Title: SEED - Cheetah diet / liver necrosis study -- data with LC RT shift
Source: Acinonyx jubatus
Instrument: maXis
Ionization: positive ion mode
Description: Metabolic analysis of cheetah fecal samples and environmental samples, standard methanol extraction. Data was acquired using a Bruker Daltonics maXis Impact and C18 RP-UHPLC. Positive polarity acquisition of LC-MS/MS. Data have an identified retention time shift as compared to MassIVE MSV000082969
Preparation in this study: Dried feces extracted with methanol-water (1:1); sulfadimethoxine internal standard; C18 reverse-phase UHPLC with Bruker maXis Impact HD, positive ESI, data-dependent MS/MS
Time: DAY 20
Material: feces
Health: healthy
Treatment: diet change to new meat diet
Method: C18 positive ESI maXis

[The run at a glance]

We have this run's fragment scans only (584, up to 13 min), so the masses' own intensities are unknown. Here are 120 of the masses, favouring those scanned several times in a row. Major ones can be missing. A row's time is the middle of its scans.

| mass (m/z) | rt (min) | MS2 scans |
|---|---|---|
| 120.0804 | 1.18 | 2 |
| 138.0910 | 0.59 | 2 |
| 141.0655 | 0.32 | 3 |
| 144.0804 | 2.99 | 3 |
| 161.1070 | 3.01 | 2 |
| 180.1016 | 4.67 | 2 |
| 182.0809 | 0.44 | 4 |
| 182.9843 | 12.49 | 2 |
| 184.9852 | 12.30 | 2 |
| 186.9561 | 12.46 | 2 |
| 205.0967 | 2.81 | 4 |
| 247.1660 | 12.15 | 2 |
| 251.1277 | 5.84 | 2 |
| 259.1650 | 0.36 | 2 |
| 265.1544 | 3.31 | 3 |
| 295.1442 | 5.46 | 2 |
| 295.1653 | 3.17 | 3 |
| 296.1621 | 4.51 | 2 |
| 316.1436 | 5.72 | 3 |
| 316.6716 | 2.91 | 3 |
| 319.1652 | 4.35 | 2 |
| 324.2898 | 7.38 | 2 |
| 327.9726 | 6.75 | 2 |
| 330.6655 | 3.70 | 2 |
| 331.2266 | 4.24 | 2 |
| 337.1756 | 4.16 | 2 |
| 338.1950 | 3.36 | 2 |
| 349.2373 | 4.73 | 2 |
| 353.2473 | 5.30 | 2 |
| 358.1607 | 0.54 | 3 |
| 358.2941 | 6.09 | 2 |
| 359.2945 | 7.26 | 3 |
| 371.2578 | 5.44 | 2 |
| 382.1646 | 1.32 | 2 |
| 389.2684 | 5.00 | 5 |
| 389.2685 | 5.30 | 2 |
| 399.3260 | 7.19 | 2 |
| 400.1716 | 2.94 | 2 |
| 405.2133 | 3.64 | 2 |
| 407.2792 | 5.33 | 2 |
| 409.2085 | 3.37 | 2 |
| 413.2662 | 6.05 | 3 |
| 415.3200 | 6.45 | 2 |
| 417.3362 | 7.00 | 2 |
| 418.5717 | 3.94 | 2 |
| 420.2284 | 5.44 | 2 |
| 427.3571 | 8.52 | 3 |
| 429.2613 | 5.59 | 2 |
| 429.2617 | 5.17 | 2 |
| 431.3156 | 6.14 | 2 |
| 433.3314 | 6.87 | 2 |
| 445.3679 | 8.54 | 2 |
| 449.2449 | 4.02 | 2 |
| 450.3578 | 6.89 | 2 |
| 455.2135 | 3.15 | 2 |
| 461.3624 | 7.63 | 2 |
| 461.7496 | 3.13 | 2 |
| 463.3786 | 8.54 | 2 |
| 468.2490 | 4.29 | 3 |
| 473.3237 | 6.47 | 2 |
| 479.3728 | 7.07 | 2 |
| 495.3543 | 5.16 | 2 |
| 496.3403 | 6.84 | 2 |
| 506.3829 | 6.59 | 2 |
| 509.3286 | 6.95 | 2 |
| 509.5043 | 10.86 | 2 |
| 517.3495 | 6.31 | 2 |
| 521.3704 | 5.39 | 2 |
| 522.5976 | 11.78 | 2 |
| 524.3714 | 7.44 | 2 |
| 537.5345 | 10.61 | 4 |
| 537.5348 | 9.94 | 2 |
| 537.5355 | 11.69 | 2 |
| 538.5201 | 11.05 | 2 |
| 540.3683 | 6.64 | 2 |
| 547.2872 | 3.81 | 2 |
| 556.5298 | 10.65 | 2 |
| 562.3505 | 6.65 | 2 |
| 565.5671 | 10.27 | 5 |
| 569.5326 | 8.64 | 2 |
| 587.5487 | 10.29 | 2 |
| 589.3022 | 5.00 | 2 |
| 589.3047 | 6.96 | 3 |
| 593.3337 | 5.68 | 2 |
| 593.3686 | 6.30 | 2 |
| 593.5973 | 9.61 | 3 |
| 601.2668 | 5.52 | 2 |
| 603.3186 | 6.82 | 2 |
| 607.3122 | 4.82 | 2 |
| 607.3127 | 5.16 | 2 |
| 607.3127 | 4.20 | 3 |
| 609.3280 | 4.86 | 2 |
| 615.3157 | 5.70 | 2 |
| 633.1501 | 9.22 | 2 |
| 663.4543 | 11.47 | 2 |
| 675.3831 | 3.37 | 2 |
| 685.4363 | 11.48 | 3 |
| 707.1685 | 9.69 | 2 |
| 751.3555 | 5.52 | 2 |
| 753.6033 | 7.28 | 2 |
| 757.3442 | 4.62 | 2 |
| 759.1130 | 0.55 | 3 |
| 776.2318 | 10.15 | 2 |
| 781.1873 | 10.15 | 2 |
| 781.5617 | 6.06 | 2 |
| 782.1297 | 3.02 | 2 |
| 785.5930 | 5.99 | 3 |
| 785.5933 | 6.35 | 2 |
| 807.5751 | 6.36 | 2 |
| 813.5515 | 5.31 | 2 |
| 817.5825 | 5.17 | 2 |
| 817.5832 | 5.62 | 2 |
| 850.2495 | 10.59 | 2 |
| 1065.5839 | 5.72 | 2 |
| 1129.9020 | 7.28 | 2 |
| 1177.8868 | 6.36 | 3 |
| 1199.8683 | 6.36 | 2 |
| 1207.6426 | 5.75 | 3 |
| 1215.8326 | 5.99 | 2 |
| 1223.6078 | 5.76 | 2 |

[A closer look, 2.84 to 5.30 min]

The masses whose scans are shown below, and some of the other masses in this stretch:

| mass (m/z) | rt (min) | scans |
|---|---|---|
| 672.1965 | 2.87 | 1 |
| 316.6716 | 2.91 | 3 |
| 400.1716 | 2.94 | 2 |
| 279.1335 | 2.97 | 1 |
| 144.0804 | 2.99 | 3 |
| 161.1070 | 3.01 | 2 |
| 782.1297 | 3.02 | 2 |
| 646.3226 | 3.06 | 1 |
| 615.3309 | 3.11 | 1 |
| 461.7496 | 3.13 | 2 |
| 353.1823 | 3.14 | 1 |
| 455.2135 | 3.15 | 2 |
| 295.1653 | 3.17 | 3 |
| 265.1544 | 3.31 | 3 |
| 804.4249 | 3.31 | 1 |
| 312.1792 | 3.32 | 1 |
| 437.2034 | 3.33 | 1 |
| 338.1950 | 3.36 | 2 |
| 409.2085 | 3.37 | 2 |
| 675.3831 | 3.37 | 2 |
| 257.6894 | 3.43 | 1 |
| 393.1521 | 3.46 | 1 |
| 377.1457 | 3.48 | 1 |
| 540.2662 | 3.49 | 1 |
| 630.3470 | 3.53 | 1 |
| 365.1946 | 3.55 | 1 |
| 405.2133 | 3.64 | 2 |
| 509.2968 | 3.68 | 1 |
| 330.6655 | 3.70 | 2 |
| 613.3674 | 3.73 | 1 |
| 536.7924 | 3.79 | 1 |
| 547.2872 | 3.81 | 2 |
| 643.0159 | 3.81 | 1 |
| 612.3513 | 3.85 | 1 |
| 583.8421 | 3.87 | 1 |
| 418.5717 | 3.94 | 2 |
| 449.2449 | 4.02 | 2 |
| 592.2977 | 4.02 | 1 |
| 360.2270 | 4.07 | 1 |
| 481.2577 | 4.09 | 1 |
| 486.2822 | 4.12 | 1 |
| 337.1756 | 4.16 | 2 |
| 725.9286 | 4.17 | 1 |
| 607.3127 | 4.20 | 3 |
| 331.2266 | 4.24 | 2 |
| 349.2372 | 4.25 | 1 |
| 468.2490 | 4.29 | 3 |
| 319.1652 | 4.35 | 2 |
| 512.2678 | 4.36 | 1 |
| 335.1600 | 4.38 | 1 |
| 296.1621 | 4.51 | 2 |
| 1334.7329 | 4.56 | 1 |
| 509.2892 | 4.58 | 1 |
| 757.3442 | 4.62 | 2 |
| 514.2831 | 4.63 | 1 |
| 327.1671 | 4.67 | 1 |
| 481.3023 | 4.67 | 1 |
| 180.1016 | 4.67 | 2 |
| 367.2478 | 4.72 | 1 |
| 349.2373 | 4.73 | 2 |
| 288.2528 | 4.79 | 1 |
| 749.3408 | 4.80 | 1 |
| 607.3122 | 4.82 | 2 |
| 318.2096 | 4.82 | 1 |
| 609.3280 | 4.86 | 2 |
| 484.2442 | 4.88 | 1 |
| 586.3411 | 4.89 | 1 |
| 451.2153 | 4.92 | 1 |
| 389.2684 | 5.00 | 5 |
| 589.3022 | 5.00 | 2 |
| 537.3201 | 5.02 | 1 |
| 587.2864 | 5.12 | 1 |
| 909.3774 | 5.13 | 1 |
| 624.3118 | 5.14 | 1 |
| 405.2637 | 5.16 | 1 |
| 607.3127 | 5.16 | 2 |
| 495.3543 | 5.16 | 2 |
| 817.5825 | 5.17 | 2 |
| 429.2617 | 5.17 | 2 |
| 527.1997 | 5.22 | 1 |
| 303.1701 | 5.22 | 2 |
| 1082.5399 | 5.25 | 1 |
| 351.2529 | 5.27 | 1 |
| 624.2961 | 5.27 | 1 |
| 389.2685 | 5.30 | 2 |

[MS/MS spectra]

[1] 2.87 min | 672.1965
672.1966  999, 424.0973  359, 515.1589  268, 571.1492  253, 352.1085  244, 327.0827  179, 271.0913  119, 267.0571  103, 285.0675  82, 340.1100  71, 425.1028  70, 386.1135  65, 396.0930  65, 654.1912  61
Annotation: Likely formula C24H35N5O16 ([M+Na]+, ion C24H35N5NaO16+). Confidence 0.90.
Structure candidates for C24H35N5O16 [M+Na]+, most likely first: CC(=O)NC(CC(=O)O)C(=O)NC(CCC(=O)O)C(=O)NC(CC(=O)O)C(=O)NC(CCC(=O)O)C(=O)NC(C(=O)O)C(C)O (in silico), p=0.22; not listed, p=0.78
Peak assignments: 271.0913 = C11H15N2O6+; 396.0930 = C17H18NO10+; 672.1966 = C24H35N5NaO16+ precursor

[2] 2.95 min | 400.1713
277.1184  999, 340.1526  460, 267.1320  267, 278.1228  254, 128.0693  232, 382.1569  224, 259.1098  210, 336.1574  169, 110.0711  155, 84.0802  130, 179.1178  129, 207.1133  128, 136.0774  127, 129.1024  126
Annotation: Fragments with one fitting formula: 129.1024 C6H13N2O+, 110.0711 C5H8N3+, 84.0802 C5H10N+. Often a marker: 110.0711 (histidine immonium); isomers are possible.

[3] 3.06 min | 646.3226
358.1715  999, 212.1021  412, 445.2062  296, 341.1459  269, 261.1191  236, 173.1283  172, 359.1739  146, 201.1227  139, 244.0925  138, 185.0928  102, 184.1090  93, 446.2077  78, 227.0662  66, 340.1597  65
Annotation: Fragments with one fitting formula: 173.1283 C8H17N2O2+. Tentative formulas, best first: C35H44N5O7+ 0.10.

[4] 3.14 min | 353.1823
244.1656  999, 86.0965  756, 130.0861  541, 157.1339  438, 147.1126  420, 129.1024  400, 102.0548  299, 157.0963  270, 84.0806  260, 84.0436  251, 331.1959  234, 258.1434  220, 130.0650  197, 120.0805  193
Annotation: Fragments with one fitting formula: 157.1339 C8H17N2O+, 147.1126 C6H15N2O2+, 130.0861 C6H12NO2+, 130.0650 C9H8N+, 129.1024 C6H13N2O+, 120.0805 C8H10N+, 102.0548 C4H8NO2+, 86.0965 C5H12N+, 84.0806 C5H10N+, 84.0436 C4H6NO+. Often a marker: 130.0650 (indole methylene), 120.0805 (phenylalanine immonium), 86.0965 (leucine or isoleucine immonium); isomers are possible.

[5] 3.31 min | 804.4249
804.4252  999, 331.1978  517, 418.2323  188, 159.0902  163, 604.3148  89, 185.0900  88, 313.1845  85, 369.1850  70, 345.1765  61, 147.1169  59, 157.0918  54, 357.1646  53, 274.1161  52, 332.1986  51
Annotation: Fragments with one fitting formula: 147.1169 C11H15+.

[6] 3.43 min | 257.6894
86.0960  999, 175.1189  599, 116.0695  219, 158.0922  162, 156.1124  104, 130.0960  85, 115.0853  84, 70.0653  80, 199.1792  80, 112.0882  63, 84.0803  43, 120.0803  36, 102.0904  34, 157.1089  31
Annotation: Unknown.

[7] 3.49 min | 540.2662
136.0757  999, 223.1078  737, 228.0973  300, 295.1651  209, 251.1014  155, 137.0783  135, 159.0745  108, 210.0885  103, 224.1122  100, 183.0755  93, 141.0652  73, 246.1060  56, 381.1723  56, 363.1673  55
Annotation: [M+H]+ of C24H37N5O9; a weak lead is CCC(C)C(NC(=O)C(C)NC(=O)C(Cc1ccc(O)cc1)NC(=O)C(N)CO)C(=O)NC(CO)C(=O)O or something close to it. Confidence 0.51.
Peak assignments: 136.0757 = C8H10NO+; 141.0652 = C6H9N2O2+; 183.0755 = C8H11N2O3+; 210.0885 = C11H14O4+•; 223.1078 = C11H15N2O3+; 228.0973 = C9H14N3O4+; 251.1014 = C12H15N2O4+; 295.1651 = C15H23N2O4+

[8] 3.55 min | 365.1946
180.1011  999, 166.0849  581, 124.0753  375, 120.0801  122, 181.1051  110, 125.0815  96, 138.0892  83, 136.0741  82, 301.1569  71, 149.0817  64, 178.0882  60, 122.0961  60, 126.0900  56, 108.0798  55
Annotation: Fragments with one fitting formula: 149.0817 C7H9N4+, 124.0753 C7H10NO+, 122.0961 C8H12N+, 120.0801 C8H10N+, 108.0798 C7H10N+.

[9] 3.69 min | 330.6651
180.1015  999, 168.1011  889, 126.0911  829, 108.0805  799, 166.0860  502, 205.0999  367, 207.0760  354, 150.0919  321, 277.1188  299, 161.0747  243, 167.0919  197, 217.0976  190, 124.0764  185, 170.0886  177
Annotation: Fragments with one fitting formula: 126.0911 C7H12NO+, 108.0805 C7H10N+.

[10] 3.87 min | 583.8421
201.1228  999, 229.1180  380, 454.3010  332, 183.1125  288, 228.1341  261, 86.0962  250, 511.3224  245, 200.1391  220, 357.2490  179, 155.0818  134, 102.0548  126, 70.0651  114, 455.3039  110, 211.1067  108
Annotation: Fragments with one fitting formula: 102.0548 C4H8NO2+, 86.0962 C5H12N+, 70.0651 C4H8N+. Often a marker: 86.0962 (leucine or isoleucine immonium); isomers are possible.

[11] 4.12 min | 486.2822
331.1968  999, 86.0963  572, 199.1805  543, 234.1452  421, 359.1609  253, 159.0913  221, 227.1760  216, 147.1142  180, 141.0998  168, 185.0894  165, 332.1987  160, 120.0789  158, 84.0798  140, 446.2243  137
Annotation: Fragments with one fitting formula: 159.0913 C10H11N2+, 86.0963 C5H12N+. Often a marker: 159.0913 (tryptophan immonium), 86.0963 (leucine or isoleucine immonium); isomers are possible.

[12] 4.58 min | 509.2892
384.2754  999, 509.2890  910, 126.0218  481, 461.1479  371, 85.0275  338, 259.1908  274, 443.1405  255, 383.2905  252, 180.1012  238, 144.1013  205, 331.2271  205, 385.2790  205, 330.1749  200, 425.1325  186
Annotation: Likely formula C23H44N2O8S ([M+H]+, ion C23H45N2O8S+). This scan alone may not settle the call. Confidence 0.85.
Structure candidates for C23H44N2O8S [M+H]+, most likely first: C[N+](C)(C)CC(CC(=O)[O-])OC(=O)CCCCCCCCCCCCC(=O)NCCS(=O)(=O)O (in silico), p=0.18; not listed, p=0.82
Peak assignments: 85.0275 = C4H5O2+; 126.0218 = C2H8NO3S+; 144.1013 = C7H14NO2+; 180.1012 = C10H14NO2+; 259.1908 = C14H27O4+; 331.2271 = C21H31O3+; 383.2905 = C21H39N2O4+; 384.2754 = C21H38NO5+; 509.2890 = C23H45N2O8S+ precursor

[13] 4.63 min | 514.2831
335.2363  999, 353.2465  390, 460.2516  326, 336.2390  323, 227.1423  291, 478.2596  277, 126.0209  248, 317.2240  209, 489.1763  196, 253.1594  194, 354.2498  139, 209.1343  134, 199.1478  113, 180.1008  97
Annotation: Tentatively 7-oxo-taurodeoxycholate, CC(CCC(=O)NCCS(=O)(=O)O)C1CCC2C3C(=O)CC4CC(O)CCC4(C)C3CC(O)C12C (C26H43NO7S, [M+H]+). Confidence 0.69. Class: Steroids and steroid derivatives.
Structure candidates for C26H43NO7S [M+H]+, most likely first: 7-oxo-taurodeoxycholate, CC(CCC(=O)NCCS(=O)(=O)O)C1CCC2C3C(=O)CC4CC(O)CCC4(C)C3CC(O)C12C, p=0.69; not listed, p=0.31
Peak assignments: 126.0209 = C2H8NO3S+; 180.1008 = C10H14NO2+; 199.1478 = C15H19+; 227.1423 = C16H19O+; 253.1594 = C18H21O+; 335.2363 = C24H31O+; 353.2465 = C24H33O2+; 460.2516 = C26H38NO4S+ (3 H2O lost); 478.2596 = C26H40NO5S+ (2 H2O lost)

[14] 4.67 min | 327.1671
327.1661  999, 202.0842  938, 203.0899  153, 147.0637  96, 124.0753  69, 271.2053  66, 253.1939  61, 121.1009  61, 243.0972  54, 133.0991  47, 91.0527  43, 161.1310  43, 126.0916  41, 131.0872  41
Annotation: Tentatively methyl (2S)-2-(cyclohexylcarbamoylamino)-3-phenylpropanoate, COC(=O)C(Cc1ccccc1)NC(=O)NC1CCCCC1 (C17H24N2O3, [M+Na]+). This ion alone may not settle the call. Confidence 0.52.
Peak assignments: 121.1009 = C9H13+; 124.0753 = C7H10NO+; 126.0916 = C7H12NO+; 202.0842 = C10H13NNaO2+; 327.1661 = C17H24N2NaO3+ precursor

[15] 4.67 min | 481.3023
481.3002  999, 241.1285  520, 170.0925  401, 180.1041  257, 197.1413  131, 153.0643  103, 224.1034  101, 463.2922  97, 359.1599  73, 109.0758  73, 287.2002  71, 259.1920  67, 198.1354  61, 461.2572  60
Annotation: Likely formula C24H40N4O6 ([M+H]+, ion C24H41N4O6+). This scan alone may not settle the call. Confidence 0.89.
Structure candidates for C24H40N4O6 [M+H]+, most likely first: Cn1cncc1CC(NC(=O)CCNC(=O)CCCCCCCCCCCCC(=O)O)C(=O)O (in silico), p=0.20; not listed, p=0.80
Peak assignments: 109.0758 = C6H9N2+; 170.0925 = C7H12N3O2+; 224.1034 = C10H14N3O3+; 241.1285 = C10H17N4O3+; 259.1920 = C15H23N4+; 287.2002 = C19H27O2+; 463.2922 = C24H39N4O5+ (H2O lost); 481.3002 = C24H41N4O6+ precursor

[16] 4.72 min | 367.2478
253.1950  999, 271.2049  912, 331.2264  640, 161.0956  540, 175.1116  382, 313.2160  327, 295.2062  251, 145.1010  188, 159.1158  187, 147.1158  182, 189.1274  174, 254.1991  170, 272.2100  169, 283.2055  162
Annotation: Tentatively Cortolone, CC12CCC(O)CC1CCC1C2C(=O)CC2(C)C1CCC2(O)C(O)CO (C21H34O5, [M+H]+). Confidence 0.56. Class: Steroids and steroid derivatives.
Structure candidates for C21H34O5 [M+H]+, most likely first: Cortolone, CC12CCC(O)CC1CCC1C2C(=O)CC2(C)C1CCC2(O)C(O)CO, p=0.56; not listed, p=0.44
Peak assignments: 145.1010 = C11H13+; 147.1158 = C11H15+; 159.1158 = C12H15+; 161.0956 = C11H13O+; 175.1116 = C12H15O+; 189.1274 = C13H17O+; 253.1950 = C19H25+; 271.2049 = C19H27O+; 283.2055 = C20H27O+; 295.2062 = C21H27O+; 313.2160 = C21H29O2+ (3 H2O lost); 331.2264 = C21H31O3+ (2 H2O lost)

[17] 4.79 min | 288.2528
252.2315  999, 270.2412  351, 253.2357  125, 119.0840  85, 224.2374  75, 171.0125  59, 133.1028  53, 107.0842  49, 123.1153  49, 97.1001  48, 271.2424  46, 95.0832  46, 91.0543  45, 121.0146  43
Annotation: Likely formula C16H33NO3 ([M+H]+, ion C16H34NO3+). This scan alone may not settle the call. Confidence 0.90.
Peak assignments: 91.0543 = C7H7+; 97.1001 = C7H13+; 224.2374 = C15H30N+ (CH2O2 + H2O lost); 252.2315 = C16H30NO+ (2 H2O lost); 270.2412 = C16H32NO2+ (H2O lost)

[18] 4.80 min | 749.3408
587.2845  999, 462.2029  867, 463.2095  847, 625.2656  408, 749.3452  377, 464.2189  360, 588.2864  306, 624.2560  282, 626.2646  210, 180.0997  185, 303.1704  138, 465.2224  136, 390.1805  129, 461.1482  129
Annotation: Tentative formulas, best first: C40H53N4O6S2+ 0.21.

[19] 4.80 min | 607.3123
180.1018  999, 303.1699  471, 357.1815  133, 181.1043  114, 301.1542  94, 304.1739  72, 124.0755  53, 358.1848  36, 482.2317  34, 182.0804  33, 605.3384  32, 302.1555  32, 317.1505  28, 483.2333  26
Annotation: Likely formula C33H42N4O7 ([M+H]+, ion C33H43N4O7+). Confidence 0.88. Class: Tetrapyrroles and derivatives.
Peak assignments: 124.0755 = C7H10NO+; 180.1018 = C10H14NO2+; 301.1542 = C17H21N2O3+; 303.1699 = C17H23N2O3+; 357.1815 = C20H25N2O4+

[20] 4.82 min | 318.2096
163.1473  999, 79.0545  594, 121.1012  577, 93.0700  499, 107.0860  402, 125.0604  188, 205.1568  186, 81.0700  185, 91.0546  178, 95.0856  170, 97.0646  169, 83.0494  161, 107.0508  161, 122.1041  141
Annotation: Tentative formulas, best first: C16H32NO3S+ 0.75. Top candidate: [M+H]+ of C16H31NO3S. If C16H32NO3S+: fragments: 163.1473 C12H19+, 125.0604 C7H9O2+, 121.1012 C9H13+, 107.0860 C8H11+, 97.0646 C6H9O+, 95.0856 C7H11+, 93.0700 C7H9+, 91.0546 C7H7+, 83.0494 C5H7O+, 81.0700 C6H9+, 79.0545 C6H7+.

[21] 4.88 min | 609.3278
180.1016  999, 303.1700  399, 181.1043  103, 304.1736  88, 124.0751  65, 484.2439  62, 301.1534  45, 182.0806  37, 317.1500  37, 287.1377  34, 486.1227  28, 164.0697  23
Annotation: Likely formula C33H44N4O7 ([M+H]+, ion C33H45N4O7+). Confidence 0.87. Class: Tetrapyrroles and derivatives.
Peak assignments: 124.0751 = C7H10NO+; 180.1016 = C10H14NO2+; 301.1534 = C17H21N2O3+; 303.1700 = C17H23N2O3+; 484.2439 = C26H34N3O6+

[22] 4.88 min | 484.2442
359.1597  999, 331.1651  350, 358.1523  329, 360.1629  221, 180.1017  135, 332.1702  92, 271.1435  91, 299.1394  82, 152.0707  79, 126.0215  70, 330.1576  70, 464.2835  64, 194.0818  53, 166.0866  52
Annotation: The ion is C26H34N3O6+. This scan alone may not settle the call. Confidence 0.95.
Peak assignments: 152.0707 = C8H10NO2+; 166.0866 = C9H12NO2+; 180.1017 = C10H14NO2+; 194.0818 = C10H12NO3+; 271.1435 = C16H19N2O2+; 299.1394 = C17H19N2O3+; 331.1651 = C18H23N2O4+; 358.1523 = C19H22N2O5+•; 359.1597 = C19H23N2O5+

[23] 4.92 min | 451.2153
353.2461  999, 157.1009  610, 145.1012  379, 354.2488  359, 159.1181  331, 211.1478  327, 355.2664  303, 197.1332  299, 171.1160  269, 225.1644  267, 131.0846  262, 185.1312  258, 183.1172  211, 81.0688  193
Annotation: Fragments with one fitting formula: 171.1160 C13H15+, 157.1009 C12H13+, 145.1012 C11H13+, 131.0846 C10H11+.

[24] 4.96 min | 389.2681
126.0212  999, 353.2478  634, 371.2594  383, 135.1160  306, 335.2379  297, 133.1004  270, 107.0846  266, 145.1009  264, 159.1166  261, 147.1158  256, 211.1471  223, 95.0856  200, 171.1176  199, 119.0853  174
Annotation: The ion is C24H37O4+. Confidence 1.00. Class: Steroids and steroid derivatives.
Peak assignments: 95.0856 = C7H11+; 107.0846 = C8H11+; 119.0853 = C9H11+; 133.1004 = C10H13+; 135.1160 = C10H15+; 145.1009 = C11H13+; 147.1158 = C11H15+; 159.1166 = C12H15+; 211.1471 = C16H19+; 353.2478 = C24H33O2+ (2 H2O lost)

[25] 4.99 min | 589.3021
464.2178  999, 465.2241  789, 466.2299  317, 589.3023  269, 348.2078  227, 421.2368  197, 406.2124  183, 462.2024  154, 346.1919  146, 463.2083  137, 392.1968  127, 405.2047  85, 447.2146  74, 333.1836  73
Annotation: Likely formula C33H40N4O6 ([M+H]+, ion C33H41N4O6+). Confidence 0.86.
Structure candidates for C33H40N4O6 [M+H]+, most likely first: CC=C1C(=CC2=NC(=Cc3[nH]c(CC4NC(=O)C(CC)=C4C)c(C)c3CCC(=O)O)C(CCC(=O)O)=C2C)NC(=O)C1C (in silico), p=0.13; not listed, p=0.87
Peak assignments: 333.1836 = C23H25O2+; 392.1968 = C23H26N3O3+; 405.2047 = C26H29O4+; 406.2124 = C24H28N3O3+; 447.2146 = C28H31O5+; 462.2024 = C26H28N3O5+; 463.2083 = C26H29N3O5+•; 464.2178 = C26H30N3O5+; 589.3023 = C33H41N4O6+ precursor

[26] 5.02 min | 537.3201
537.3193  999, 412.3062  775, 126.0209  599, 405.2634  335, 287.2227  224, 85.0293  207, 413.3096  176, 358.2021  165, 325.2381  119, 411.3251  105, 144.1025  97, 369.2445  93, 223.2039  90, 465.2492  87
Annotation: Likely formula C25H48N2O8S ([M+H]+, ion C25H49N2O8S+). Confidence 0.89.
Structure candidates for C25H48N2O8S [M+H]+, most likely first: C[N+](C)(C)CC(CC(=O)[O-])OC(=O)CCCCCCCCCCCCCCC(=O)NCCS(=O)(=O)O (in silico), p=0.22; not listed, p=0.78
Peak assignments: 144.1025 = C7H14NO2+; 287.2227 = C19H29NO+•; 325.2381 = C19H33O4+; 369.2445 = C21H37O3S+; 405.2634 = C24H37O5+; 412.3062 = C23H42NO5+; 465.2492 = C22H41O8S+ (C3H8N2 lost); 537.3193 = C25H49N2O8S+ precursor

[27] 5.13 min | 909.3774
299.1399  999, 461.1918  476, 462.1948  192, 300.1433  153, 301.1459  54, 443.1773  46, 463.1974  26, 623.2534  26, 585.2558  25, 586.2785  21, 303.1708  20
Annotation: [M+H]+ of C45H56N4O16; a weak lead is C=CC1=C(C)C(=Cc2[nH]c(Cc3[nH]c(C=C4NC(=O)C(C)=C4C=C)c(C)c3CCC(=O)OC3OC(CO)C(O)C(O)C3O)c(CCC(=O)OC3OC(CO)C(O)C(O)C3O)c2C)NC1=O or something close to it. Confidence 0.55.
Peak assignments: 299.1399 = C20H17N3+•; 461.1918 = C23H29N2O8+

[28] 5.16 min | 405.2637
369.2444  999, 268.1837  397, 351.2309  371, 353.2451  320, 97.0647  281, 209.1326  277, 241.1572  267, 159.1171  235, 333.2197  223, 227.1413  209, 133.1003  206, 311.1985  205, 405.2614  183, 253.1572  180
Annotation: Likely formula C24H36O5 ([M+H]+, ion C24H37O5+).

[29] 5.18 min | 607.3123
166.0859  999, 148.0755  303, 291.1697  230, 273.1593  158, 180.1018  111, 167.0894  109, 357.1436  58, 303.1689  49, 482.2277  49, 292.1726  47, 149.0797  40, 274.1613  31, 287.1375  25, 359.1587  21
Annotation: Likely formula C33H42N4O7 ([M+H]+, ion C33H43N4O7+). Confidence 0.73. Class: Tetrapyrroles and derivatives.
Peak assignments: 148.0755 = C9H10NO+; 166.0859 = C9H12NO2+; 180.1018 = C10H14NO2+; 273.1593 = C16H21N2O2+; 291.1697 = C16H23N2O3+; 303.1689 = C17H23N2O3+; 357.1436 = C19H21N2O5+; 482.2277 = C26H32N3O6+

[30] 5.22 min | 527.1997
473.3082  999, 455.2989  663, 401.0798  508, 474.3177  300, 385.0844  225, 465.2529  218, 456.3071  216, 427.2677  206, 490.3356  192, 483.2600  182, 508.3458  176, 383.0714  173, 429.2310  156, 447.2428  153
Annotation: Losses from the precursor: SO3 to 447.2428.

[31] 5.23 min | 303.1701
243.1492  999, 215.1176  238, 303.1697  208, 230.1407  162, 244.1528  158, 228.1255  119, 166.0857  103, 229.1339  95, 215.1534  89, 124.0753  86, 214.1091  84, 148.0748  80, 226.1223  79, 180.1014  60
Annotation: [M+H]+ of C17H22N2O3; a weak lead is CCC1=C(C)C(=O)NC1=Cc1[nH]c(C)c(CCC(=O)O)c1C or something close to it. Confidence 0.52. Class: Tetrapyrroles and derivatives.
Structure candidates for C17H22N2O3 [M+H]+, most likely first: CCC1=C(C)C(=O)NC1=Cc1[nH]c(C)c(CCC(=O)O)c1C, p=0.20; CCC1=C(CC)C(=Cc2[nH]cc(CCC(=O)O)c2C)NC1=O, p=0.04; CCC1=C(C)C(=O)NC1=Cc1cc(C)c(CCCC(=O)O)[nH]1, p=0.03; not listed, p=0.73
Peak assignments: 124.0753 = C7H10NO+; 148.0748 = C9H10NO+; 166.0857 = C9H12NO2+; 180.1014 = C10H14NO2+; 215.1176 = C13H15N2O+ (C4H8O2 lost); 215.1534 = C14H19N2+ (C3H4O3 lost); 226.1223 = C15H16NO+ (C2H7NO2 lost); 228.1255 = C14H16N2O+•; 229.1339 = C14H17N2O+ (C3H6O2 lost); 230.1407 = C14H18N2O+•; 243.1492 = C15H19N2O+ (C2H4O2 lost); 303.1697 = C17H23N2O3+ precursor

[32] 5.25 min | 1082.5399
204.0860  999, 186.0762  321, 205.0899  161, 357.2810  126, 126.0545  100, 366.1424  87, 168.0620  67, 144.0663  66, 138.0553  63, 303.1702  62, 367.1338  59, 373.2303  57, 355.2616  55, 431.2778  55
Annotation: Ion formula probably C50H84NO24+. This ion alone may not settle the call. Confidence 0.71.
Peak assignments: 126.0545 = C6H8NO2+; 138.0553 = C7H8NO2+; 186.0762 = C8H12NO4+; 204.0860 = C8H14NO5+; 355.2616 = C24H35O2+; 367.1338 = C25H19O3+; 431.2778 = C26H39O5+

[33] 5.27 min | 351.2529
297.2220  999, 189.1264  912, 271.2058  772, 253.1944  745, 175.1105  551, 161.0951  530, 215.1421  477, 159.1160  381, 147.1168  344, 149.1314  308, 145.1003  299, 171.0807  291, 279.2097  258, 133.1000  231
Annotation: Tentatively Pregnanetriolone, CC(O)C1(O)CCC2C3CCC4CC(O)CCC4(C)C3C(=O)CC21C (C21H34O4, [M+H]+). Confidence 0.51. Class: Steroids and steroid derivatives.
Structure candidates for C21H34O4 [M+H]+, most likely first: Pregnanetriolone, CC(O)C1(O)CCC2C3CCC4CC(O)CCC4(C)C3C(=O)CC21C, p=0.51; CC(O)C1C(O)CC2C3CCC4CC(O)CCC4(C)C3C(=O)CC21C, p=0.11; CC(O)C1CCC2C3CCC4CC(O)CC(O)C4(C)C3C(=O)CC12C, p=0.04; not listed, p=0.34
Peak assignments: 133.1000 = C10H13+; 145.1003 = C11H13+; 147.1168 = C11H15+; 149.1314 = C11H17+; 159.1160 = C12H15+; 161.0951 = C11H13O+; 171.0807 = C12H11O+; 175.1105 = C12H15O+; 189.1264 = C13H17O+; 253.1944 = C19H25+; 271.2058 = C19H27O+; 279.2097 = C21H27+; 297.2220 = C21H29O+ (3 H2O lost)

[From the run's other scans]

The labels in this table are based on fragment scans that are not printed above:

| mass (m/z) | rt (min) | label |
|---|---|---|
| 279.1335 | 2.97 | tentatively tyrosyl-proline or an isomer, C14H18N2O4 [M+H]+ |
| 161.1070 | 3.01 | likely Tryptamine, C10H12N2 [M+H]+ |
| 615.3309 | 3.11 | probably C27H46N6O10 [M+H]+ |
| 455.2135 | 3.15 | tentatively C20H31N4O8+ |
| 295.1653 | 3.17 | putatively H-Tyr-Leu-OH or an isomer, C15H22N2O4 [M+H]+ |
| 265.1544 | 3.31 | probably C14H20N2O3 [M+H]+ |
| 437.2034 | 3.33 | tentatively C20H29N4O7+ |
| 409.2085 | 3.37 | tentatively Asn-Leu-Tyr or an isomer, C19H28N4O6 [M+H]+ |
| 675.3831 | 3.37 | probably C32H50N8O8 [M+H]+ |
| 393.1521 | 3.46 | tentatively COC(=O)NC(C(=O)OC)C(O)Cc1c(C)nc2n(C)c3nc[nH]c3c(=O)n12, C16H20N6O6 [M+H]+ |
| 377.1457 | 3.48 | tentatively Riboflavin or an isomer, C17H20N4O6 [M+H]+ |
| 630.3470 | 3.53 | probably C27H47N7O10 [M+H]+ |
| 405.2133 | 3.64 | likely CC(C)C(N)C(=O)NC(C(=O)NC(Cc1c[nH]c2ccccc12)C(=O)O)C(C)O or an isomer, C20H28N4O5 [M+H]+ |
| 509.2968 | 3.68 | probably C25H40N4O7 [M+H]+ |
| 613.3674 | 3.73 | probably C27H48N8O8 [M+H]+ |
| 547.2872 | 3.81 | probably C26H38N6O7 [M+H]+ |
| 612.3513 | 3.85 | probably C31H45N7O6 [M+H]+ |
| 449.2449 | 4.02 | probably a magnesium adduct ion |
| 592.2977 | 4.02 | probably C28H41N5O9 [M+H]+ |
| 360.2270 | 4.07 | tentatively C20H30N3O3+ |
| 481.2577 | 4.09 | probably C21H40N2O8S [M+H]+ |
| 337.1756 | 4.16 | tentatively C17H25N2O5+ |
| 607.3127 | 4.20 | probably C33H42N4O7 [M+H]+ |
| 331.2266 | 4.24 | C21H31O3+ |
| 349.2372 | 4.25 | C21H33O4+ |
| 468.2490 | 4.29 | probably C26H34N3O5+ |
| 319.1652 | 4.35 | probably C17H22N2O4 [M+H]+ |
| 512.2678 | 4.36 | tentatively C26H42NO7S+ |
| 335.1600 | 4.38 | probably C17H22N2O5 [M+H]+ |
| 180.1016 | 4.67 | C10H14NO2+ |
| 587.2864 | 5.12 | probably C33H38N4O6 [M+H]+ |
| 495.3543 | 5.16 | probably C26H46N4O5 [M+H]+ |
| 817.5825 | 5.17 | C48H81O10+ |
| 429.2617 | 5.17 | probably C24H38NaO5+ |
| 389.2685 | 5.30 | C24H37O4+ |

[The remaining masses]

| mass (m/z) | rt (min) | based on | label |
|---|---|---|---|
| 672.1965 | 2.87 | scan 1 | probably C24H35N5O16 [M+Na]+ |
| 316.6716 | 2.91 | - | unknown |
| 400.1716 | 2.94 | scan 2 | unknown |
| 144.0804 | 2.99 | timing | probably [M+H-NH3]+ of the molecule that gives 161.1070 (likely Tryptamine) |
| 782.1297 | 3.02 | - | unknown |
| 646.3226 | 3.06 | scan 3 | unknown |
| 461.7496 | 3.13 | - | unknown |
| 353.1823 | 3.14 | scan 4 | unknown |
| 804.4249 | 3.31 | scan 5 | unknown |
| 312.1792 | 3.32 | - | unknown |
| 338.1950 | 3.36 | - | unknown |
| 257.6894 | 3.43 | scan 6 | unknown |
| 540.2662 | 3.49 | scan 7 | tentatively CCC(C)C(NC(=O)C(C)NC(=O)C(Cc1ccc(O)cc1)NC(=O)C(N)CO)C(=O)NC(CO)C(=O)O or an isomer, C24H37N5O9 [M+H]+ |
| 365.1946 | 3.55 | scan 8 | unknown |
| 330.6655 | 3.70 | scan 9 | unknown |
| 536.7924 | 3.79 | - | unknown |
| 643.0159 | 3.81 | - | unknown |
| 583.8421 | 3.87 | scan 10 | unknown |
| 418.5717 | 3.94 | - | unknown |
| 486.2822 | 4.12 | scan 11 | unknown |
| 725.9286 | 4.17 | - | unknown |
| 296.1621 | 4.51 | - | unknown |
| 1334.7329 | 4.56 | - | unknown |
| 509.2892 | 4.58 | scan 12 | probably C23H44N2O8S [M+H]+ |
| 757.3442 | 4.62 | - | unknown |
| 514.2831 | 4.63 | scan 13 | tentatively 7-oxo-taurodeoxycholate, C26H43NO7S [M+H]+ |
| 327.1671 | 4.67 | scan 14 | tentatively methyl (2S)-2-(cyclohexylcarbamoylamino)-3-phenylpropanoate, C17H24N2O3 [M+Na]+ |
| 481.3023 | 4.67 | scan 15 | probably C24H40N4O6 [M+H]+ |
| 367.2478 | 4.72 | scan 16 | tentatively Cortolone, C21H34O5 [M+H]+ |
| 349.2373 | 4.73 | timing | probably [M+H-H2O]+ of the molecule that gives 367.2478 (tentatively Cortolone) |
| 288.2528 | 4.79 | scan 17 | probably C16H33NO3 [M+H]+ |
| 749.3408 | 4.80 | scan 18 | unknown |
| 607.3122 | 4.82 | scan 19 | probably C33H42N4O7 [M+H]+ |
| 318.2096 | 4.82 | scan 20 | unknown |
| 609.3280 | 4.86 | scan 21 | probably C33H44N4O7 [M+H]+ |
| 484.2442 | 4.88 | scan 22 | probably C26H34N3O6+ |
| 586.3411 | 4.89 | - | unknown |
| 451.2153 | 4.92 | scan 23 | unknown |
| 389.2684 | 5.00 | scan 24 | C24H37O4+ |
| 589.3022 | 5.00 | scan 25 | probably C33H40N4O6 [M+H]+ |
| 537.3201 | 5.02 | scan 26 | probably C25H48N2O8S [M+H]+ |
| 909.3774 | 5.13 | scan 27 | tentatively C=CC1=C(C)C(=Cc2[nH]c(Cc3[nH]c(C=C4NC(=O)C(C)=C4C=C)c(C)c3CCC(=O)OC3OC(CO)C(O)C(O)C3O)c(CCC(=O)OC3OC(CO)C(O)C(O)C3O)c2C)NC1=O or an isomer, C45H56N4O16 [M+H]+ |
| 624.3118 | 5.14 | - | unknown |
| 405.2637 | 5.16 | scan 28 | probably C24H36O5 [M+H]+ |
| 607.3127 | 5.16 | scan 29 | probably C33H42N4O7 [M+H]+ |
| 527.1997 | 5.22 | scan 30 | unknown |
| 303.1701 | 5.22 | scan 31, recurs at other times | tentatively CCC1=C(C)C(=O)NC1=Cc1[nH]c(C)c(CCC(=O)O)c1C or an isomer, C17H22N2O3 [M+H]+ (perhaps background, or a peak's tail) |
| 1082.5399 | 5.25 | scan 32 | tentatively C50H84NO24+ |
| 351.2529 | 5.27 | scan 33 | tentatively Pregnanetriolone, C21H34O4 [M+H]+ |
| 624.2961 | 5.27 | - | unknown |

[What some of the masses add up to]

- At 3.01 min, 2 masses probably come from one molecule, likely Tryptamine (C10H12N2): 161.1070 [M+H]+ and 144.0804 [M+H-NH3]+.
- At 4.72 min, 2 masses probably come from one molecule, tentatively Cortolone (C21H34O5): 367.2478 [M+H]+ and 349.2373 [M+H-H2O]+.